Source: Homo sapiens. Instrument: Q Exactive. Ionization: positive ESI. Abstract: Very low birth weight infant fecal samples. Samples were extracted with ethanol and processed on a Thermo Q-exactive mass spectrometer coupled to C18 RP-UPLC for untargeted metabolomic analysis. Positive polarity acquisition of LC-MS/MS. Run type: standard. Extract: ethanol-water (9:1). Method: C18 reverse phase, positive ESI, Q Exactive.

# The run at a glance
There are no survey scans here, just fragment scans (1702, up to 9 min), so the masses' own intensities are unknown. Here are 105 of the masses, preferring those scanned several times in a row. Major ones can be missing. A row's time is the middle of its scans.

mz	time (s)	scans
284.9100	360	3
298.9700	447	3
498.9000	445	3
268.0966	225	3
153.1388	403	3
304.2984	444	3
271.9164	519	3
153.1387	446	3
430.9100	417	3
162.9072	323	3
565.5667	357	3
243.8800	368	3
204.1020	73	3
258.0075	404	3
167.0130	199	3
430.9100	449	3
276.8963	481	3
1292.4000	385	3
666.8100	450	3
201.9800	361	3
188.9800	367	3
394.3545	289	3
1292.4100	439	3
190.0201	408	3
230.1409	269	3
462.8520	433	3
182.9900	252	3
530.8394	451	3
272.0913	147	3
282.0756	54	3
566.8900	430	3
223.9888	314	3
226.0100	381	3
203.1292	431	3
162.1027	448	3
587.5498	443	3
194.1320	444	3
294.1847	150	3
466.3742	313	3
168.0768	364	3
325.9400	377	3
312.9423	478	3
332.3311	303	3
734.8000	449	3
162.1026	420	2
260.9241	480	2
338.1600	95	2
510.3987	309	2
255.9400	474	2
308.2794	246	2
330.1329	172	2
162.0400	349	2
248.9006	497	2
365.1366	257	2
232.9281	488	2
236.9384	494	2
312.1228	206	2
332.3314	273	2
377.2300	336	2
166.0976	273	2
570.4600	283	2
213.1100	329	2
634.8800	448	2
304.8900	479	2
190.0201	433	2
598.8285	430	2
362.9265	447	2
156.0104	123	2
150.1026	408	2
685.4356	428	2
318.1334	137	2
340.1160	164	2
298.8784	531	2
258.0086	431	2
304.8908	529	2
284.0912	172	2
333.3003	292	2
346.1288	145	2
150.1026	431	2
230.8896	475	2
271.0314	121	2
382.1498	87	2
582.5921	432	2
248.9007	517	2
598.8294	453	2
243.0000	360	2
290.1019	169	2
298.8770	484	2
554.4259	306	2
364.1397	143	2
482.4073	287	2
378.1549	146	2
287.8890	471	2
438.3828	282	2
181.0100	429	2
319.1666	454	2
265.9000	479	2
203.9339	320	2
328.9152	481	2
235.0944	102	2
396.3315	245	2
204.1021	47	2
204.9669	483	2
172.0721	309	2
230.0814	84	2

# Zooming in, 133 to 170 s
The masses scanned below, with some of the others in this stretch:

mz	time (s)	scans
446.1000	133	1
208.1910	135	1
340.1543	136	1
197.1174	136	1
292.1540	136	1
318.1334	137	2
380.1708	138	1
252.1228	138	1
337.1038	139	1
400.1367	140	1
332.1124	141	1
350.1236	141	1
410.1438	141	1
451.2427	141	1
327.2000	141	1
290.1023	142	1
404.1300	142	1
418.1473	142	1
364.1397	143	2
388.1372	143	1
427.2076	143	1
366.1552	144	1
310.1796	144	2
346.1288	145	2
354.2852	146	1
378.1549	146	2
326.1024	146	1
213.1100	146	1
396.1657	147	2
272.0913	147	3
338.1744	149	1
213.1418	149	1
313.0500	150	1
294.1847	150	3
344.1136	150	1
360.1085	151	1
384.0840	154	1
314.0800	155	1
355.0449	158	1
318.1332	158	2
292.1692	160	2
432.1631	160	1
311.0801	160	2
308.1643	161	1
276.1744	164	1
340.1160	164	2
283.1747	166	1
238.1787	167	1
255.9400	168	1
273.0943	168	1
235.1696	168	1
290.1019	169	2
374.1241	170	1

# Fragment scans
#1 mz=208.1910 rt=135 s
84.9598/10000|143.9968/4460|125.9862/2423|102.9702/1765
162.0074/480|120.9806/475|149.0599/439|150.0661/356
Ion formula probably C10H26NO3+. This spectrum alone may not be enough to confirm it. Much of the strong signal is not assigned to this ion.

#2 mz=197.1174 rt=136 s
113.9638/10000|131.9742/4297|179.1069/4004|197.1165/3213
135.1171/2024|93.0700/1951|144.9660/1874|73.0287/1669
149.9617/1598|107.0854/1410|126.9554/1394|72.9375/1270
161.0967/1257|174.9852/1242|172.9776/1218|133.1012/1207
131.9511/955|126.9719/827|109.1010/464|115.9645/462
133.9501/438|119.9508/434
Ion formula C11H17O3+; adduct and structure open. Much of the strong signal is not assigned to this ion.

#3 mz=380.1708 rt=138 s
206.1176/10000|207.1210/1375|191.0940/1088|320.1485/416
Likely formula C19H25NO7 ([M+H]+, ion C19H26NO7+). Estimated probability 0.77.
Annotated peaks:
  m/z 191.0940 C11H13NO2+•
  m/z 206.1176 C12H16NO2+ (C7H10O5 lost)
  m/z 320.1485 C17H22NO5+ (C2H4O2 lost)

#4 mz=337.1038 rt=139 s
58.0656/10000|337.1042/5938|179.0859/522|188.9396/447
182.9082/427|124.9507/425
Small ions: 58.0656 C3H8N+. Tentative formulas, best first: C16H21N2O2S2+ 0.29; C15H17N2O7+ 0.22.

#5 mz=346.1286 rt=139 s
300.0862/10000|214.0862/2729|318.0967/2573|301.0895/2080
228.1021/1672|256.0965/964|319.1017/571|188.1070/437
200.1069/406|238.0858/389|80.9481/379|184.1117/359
Likely formula C18H19NO6 ([M+H]+, ion C18H20NO6+). This scan alone may not settle the call. Estimated probability 0.89.
Annotated peaks:
  m/z 188.1070 C12H14NO+ (C6H6O5 lost)
  m/z 200.1069 C13H14NO+ (C5H6O5 lost)
  m/z 214.0862 C13H12NO2+ (C5H8O4 lost)
  m/z 228.1021 C14H14NO2+ (C4H6O4 lost)
  m/z 256.0965 C15H14NO3+ (C3H6O3 lost)
  m/z 300.0862 C16H14NO5+ (C2H6O lost)
  m/z 318.0967 C16H16NO6+ (C2H4 lost)

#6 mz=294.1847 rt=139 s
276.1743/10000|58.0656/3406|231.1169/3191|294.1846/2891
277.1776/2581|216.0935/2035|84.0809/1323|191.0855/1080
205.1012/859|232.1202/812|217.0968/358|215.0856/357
[M+H]+ of C20H23NO, probably E-10-Hydroxyamitriptyline, CN(C)CCC=C1c2ccccc2CC(O)c2ccccc21. Estimated probability 0.73. Class: Dibenzocycloheptenes.
Annotated peaks:
  m/z 58.0656 C3H8N+ dimethyliminium
  m/z 84.0809 C5H10N+
  m/z 191.0855 C15H11+ (C5H13NO lost)
  m/z 205.1012 C16H13+ (C4H11NO lost)
  m/z 216.0935 C17H12+•
  m/z 231.1169 C18H15+
  m/z 276.1743 C20H22N+ (H2O lost)
  m/z 294.1846 C20H24NO+ precursor
Ranked candidates for C20H23NO [M+H]+:
  E-10-Hydroxyamitriptyline, CN(C)CCC=C1c2ccccc2CC(O)c2ccccc21: 0.73
  CN(C)CCCC1(O)c2ccccc2C=Cc2ccccc21: 0.05
  other: 0.22

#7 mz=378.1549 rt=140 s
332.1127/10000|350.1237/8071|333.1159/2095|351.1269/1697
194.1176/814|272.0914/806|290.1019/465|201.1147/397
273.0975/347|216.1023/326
Ion formula probably C19H24NO7+. Estimated probability 0.75.
Annotated peaks:
  m/z 194.1176 C11H16NO2+ (C8H8O5 lost)
  m/z 272.0914 C15H14NO4+ (C4H10O3 lost)
  m/z 290.1019 C15H16NO5+ (C4H8O2 lost)
  m/z 332.1127 C17H18NO6+ (C2H6O lost)
  m/z 350.1237 C17H20NO7+ (C2H4 lost)

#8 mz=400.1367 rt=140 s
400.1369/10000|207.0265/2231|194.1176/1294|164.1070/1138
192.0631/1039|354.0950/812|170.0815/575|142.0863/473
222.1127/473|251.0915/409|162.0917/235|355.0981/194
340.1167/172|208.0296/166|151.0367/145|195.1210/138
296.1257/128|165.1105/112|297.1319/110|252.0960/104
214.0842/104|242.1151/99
Ion formula probably C19H23NNaO7+. This ion alone may not settle the call. Estimated probability 0.74.
Annotated peaks:
  m/z 142.0863 C7H12NO2+
  m/z 151.0367 C6H8NaO3+
  m/z 162.0917 C10H12NO+
  m/z 164.1070 C10H14NO+
  m/z 170.0815 C8H12NO3+
  m/z 192.0631 C8H11NNaO3+
  m/z 194.1176 C11H16NO2+
  m/z 207.0265 C8H8NaO5+ (C11H15NO2 lost)
  m/z 214.0842 C11H13NNaO2+ (C8H10O5 lost)
  m/z 222.1127 C12H16NO3+ (C7H7NaO4 lost)
  m/z 242.1151 C13H17NNaO2+ (C6H6O5 lost)
  m/z 251.0915 C13H15O5+ (C6H8NNaO2 lost)
  m/z 296.1257 C16H19NNaO3+ (C3H4O4 lost)
  m/z 340.1167 C17H19NNaO5+ (C2H4O2 lost)
  m/z 354.0950 C17H17NNaO6+ (C2H6O lost)
  m/z 400.1369 C19H23NNaO7+ precursor

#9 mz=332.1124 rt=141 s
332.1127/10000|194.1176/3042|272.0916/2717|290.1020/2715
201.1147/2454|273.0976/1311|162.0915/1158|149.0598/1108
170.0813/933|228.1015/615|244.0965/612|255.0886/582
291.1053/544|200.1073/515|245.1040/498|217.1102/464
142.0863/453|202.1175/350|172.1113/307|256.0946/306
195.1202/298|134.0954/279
Ion formula probably C17H18NO6+. Estimated probability 0.78.
Annotated peaks:
  m/z 134.0954 C9H12N+ (C8H6O6 lost)
  m/z 142.0863 C7H12NO2+ (C10H6O4 lost)
  m/z 149.0598 C9H9O2+ (C8H9NO4 lost)
  m/z 162.0915 C10H12NO+ (C7H6O5 lost)
  m/z 170.0813 C8H12NO3+ (C9H6O3 lost)
  m/z 172.1113 C12H14N+ (C5H4O6 lost)
  m/z 200.1073 C13H14NO+ (C4H4O5 lost)
  m/z 201.1147 C13H15NO+•
  m/z 217.1102 C13H15NO2+•
  m/z 228.1015 C14H14NO2+ (C3H4O4 lost)
  m/z 244.0965 C14H14NO3+ (C3H4O3 lost)
  m/z 245.1040 C14H15NO3+•
  m/z 255.0886 C15H13NO3+•
  m/z 272.0916 C15H14NO4+ (C2H4O2 lost)
  m/z 290.1020 C15H16NO5+ (C2H2O lost)
  m/z 332.1127 C17H18NO6+ precursor

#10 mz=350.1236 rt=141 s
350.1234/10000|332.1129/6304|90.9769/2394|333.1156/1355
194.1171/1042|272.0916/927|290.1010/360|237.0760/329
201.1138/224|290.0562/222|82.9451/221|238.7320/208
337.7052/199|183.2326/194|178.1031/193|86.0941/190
Ion formula probably C17H20NO7+. This ion alone may not settle the call. Estimated probability 0.72.
Annotated peaks:
  m/z 194.1171 C11H16NO2+ (C6H4O5 lost)
  m/z 237.0760 C12H13O5+ (C5H7NO2 lost)
  m/z 272.0916 C15H14NO4+ (C2H6O3 lost)
  m/z 290.1010 C15H16NO5+ (C2H4O2 lost)
  m/z 332.1129 C17H18NO6+ (H2O lost)
  m/z 350.1234 C17H20NO7+ precursor

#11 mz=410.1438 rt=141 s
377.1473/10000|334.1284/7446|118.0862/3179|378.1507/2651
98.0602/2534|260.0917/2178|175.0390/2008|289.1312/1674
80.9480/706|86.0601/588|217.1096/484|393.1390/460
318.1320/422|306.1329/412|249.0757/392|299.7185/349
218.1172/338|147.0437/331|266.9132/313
Small ions: 118.0862 C5H12NO2+, 86.0601 C4H8NO+. Tentative formulas, best first: C19H24NO9+ 0.42; C23H24NO4S+ 0.20.

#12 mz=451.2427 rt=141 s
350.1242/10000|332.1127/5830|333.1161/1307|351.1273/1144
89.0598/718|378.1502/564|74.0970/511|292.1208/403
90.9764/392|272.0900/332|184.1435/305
Small ions: 89.0598 C4H9O2+, 74.0970 C4H12N+.

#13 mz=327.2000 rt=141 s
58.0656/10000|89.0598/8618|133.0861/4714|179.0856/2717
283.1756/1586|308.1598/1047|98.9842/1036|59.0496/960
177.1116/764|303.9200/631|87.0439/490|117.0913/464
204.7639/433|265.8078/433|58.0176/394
Ion formula probably C14H31O8+. This scan alone may not settle the call. Estimated probability 0.80.
Annotated peaks:
  m/z 59.0496 C3H7O+
  m/z 87.0439 C4H7O2+
  m/z 89.0598 C4H9O2+
  m/z 117.0913 C6H13O2+
  m/z 133.0861 C6H13O3+ (C8H18O5 lost)
  m/z 177.1116 C8H17O4+ (C6H14O4 lost)
  m/z 283.1756 C12H27O7+ (C2H4O lost)

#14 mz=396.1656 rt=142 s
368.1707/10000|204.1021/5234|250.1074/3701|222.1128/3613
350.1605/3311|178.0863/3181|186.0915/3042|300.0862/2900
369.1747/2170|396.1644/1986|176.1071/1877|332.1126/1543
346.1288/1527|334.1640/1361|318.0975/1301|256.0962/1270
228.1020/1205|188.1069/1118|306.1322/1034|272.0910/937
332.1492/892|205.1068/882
Likely formula C19H25NO8 ([M+H]+, ion C19H26NO8+). Estimated probability 0.89.
Annotated peaks:
  m/z 176.1071 C11H14NO+
  m/z 178.0863 C10H12NO2+
  m/z 186.0915 C12H12NO+
  m/z 188.1069 C12H14NO+
  m/z 204.1021 C12H14NO2+ (C7H12O6 lost)
  m/z 222.1128 C12H16NO3+ (C7H10O5 lost)
  m/z 228.1020 C14H14NO2+ (C5H12O6 lost)
  m/z 250.1074 C13H16NO4+ (C6H10O4 lost)
  m/z 300.0862 C16H14NO5+
  m/z 306.1322 C16H20NO5+ (C3H6O3 lost)
  m/z 318.0975 C16H16NO6+
  m/z 332.1126 C17H18NO6+
  m/z 332.1492 C18H22NO5+ (CH2O2 + H2O lost)
  m/z 334.1640 C18H24NO5+ (CH2O3 lost)
  m/z 346.1288 C18H20NO6+
  m/z 350.1605 C18H24NO6+ (CH2O2 lost)
  m/z 368.1707 C18H26NO7+ (CO lost)
  m/z 396.1644 C19H26NO8+ precursor

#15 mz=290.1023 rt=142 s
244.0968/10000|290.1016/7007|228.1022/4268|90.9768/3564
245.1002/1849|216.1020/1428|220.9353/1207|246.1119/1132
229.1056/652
Precursor loses CO2 to 246.1119, CH2O2 to 244.0968, C2H2O3 to 216.1020.

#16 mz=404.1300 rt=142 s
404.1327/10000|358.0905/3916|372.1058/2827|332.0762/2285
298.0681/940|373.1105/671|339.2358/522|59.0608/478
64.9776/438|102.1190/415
Precursor loses CH4O to 372.1058. Small ions: 59.0608 C2H7N2+. Tentative formulas, best first: C15H22N3O10+ 0.16.

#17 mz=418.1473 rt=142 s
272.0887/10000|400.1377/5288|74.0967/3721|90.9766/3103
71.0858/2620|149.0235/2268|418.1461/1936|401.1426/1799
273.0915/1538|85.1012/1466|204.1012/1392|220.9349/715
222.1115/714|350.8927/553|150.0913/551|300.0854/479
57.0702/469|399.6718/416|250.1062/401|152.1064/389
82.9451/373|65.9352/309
Comes out with scan 14, and the two masses fit one molecule, C19H25NO8, as [M+H]+ there and [M+Na]+ here. Without that clue: Precursor loses H2O to 400.1377, C6H10O4 to 272.0887. Small ions: 85.1012 C6H13+, 74.0967 C4H12N+, 71.0858 C5H11+. Tentative formulas, best first: C16H24N3O10+ 0.17.

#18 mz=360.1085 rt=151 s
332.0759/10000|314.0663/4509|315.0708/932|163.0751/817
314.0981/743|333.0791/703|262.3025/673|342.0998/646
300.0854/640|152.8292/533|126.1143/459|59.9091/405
Likely formula C18H17NO7 ([M+H]+, ion C18H18NO7+). Estimated probability 0.77.
Annotated peaks:
  m/z 163.0751 C10H11O2+ (C8H7NO5 lost)
  m/z 300.0854 C16H14NO5+ (C2H4O2 lost)
  m/z 314.0663 C16H12NO6+ (C2H6O lost)
  m/z 332.0759 C16H14NO7+ (C2H4 lost)
  m/z 342.0998 C18H16NO6+ (H2O lost)

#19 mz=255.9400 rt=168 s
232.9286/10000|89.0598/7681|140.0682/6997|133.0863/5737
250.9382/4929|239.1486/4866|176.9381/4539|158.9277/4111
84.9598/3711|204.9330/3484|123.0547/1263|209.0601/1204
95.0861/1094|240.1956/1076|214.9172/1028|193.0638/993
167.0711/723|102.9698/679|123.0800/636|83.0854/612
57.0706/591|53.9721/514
No annotation.

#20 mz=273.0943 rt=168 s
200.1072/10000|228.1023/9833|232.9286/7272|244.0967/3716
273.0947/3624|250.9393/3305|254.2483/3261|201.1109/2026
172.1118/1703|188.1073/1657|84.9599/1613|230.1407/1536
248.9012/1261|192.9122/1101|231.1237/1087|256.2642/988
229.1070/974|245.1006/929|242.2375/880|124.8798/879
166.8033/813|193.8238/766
Unassigned.

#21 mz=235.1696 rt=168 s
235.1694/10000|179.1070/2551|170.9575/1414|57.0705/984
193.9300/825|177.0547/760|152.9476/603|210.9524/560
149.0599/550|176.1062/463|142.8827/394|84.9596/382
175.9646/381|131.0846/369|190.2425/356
Likely formula C15H22O2 ([M+H]+, ion C15H23O2+).

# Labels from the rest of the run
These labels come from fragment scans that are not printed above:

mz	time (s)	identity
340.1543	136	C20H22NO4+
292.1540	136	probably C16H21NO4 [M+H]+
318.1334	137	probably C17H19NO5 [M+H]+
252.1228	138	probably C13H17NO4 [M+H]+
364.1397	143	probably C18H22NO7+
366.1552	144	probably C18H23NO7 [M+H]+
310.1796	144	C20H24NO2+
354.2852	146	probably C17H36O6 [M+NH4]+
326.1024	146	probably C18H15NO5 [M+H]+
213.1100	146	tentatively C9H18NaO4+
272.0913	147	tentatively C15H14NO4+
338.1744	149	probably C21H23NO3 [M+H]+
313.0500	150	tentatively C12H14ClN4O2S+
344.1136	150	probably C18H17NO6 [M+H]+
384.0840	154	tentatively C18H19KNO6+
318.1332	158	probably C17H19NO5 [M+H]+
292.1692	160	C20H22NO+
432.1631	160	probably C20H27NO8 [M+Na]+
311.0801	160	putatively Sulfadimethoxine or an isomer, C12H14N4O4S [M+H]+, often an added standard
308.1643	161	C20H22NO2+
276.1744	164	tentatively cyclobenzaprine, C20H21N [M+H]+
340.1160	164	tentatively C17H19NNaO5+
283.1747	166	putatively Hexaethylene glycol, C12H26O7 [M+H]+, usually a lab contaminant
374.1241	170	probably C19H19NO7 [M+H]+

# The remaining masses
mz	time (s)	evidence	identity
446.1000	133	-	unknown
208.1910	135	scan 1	tentatively C10H26NO3+ (the spectrum may be mixed)
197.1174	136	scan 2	probably C11H17O3+ (the spectrum may be mixed)
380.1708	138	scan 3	probably C19H25NO7 [M+H]+
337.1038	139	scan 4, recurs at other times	unknown (perhaps background, or a peak's tail)
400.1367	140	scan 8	tentatively C19H23NNaO7+
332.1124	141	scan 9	tentatively C17H18NO6+
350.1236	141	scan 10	tentatively C17H20NO7+
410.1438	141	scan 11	unknown
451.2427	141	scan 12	unknown
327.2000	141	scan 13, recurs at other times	tentatively C14H31O8+ (perhaps background, or a peak's tail)
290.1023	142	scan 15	unknown
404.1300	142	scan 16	unknown
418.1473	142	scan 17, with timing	probably [M+Na]+ of the molecule that gives 396.1657 (C19H25NO8)
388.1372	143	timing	probably [M+Na]+ of the molecule that gives 366.1552 (C18H23NO7)
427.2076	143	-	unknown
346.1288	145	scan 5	probably C18H19NO6 [M+H]+
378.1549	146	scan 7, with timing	probably [M+H-H2O]+ of the molecule that gives 396.1657 (C19H25NO8)
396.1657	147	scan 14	probably C19H25NO8 [M+H]+
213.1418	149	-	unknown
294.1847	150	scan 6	likely E-10-Hydroxyamitriptyline, C20H23NO [M+H]+
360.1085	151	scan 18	probably C18H17NO7 [M+H]+
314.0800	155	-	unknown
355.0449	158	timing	probably [M+2Na-H]+ of the molecule that gives 311.0801 (putatively Sulfadimethoxine or an isomer), often an added standard
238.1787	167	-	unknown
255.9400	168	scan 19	unknown
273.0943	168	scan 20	unknown
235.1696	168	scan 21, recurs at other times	probably C15H22O2 [M+H]+ (perhaps background, or a peak's tail)
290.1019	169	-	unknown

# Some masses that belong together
- At 144 s, 2 masses probably come from one molecule, C18H23NO7: 366.1552 [M+H]+ and 388.1372 [M+Na]+.
- At 147 s, 3 masses probably come from one molecule, C19H25NO8: 396.1657 [M+H]+, 418.1473 [M+Na]+ and 378.1549 [M+H-H2O]+.
- At 160 s, 2 masses probably come from one molecule, putatively Sulfadimethoxine or an isomer (C12H14N4O4S), often an added standard: 311.0801 [M+H]+ and 355.0449 [M+2Na-H]+.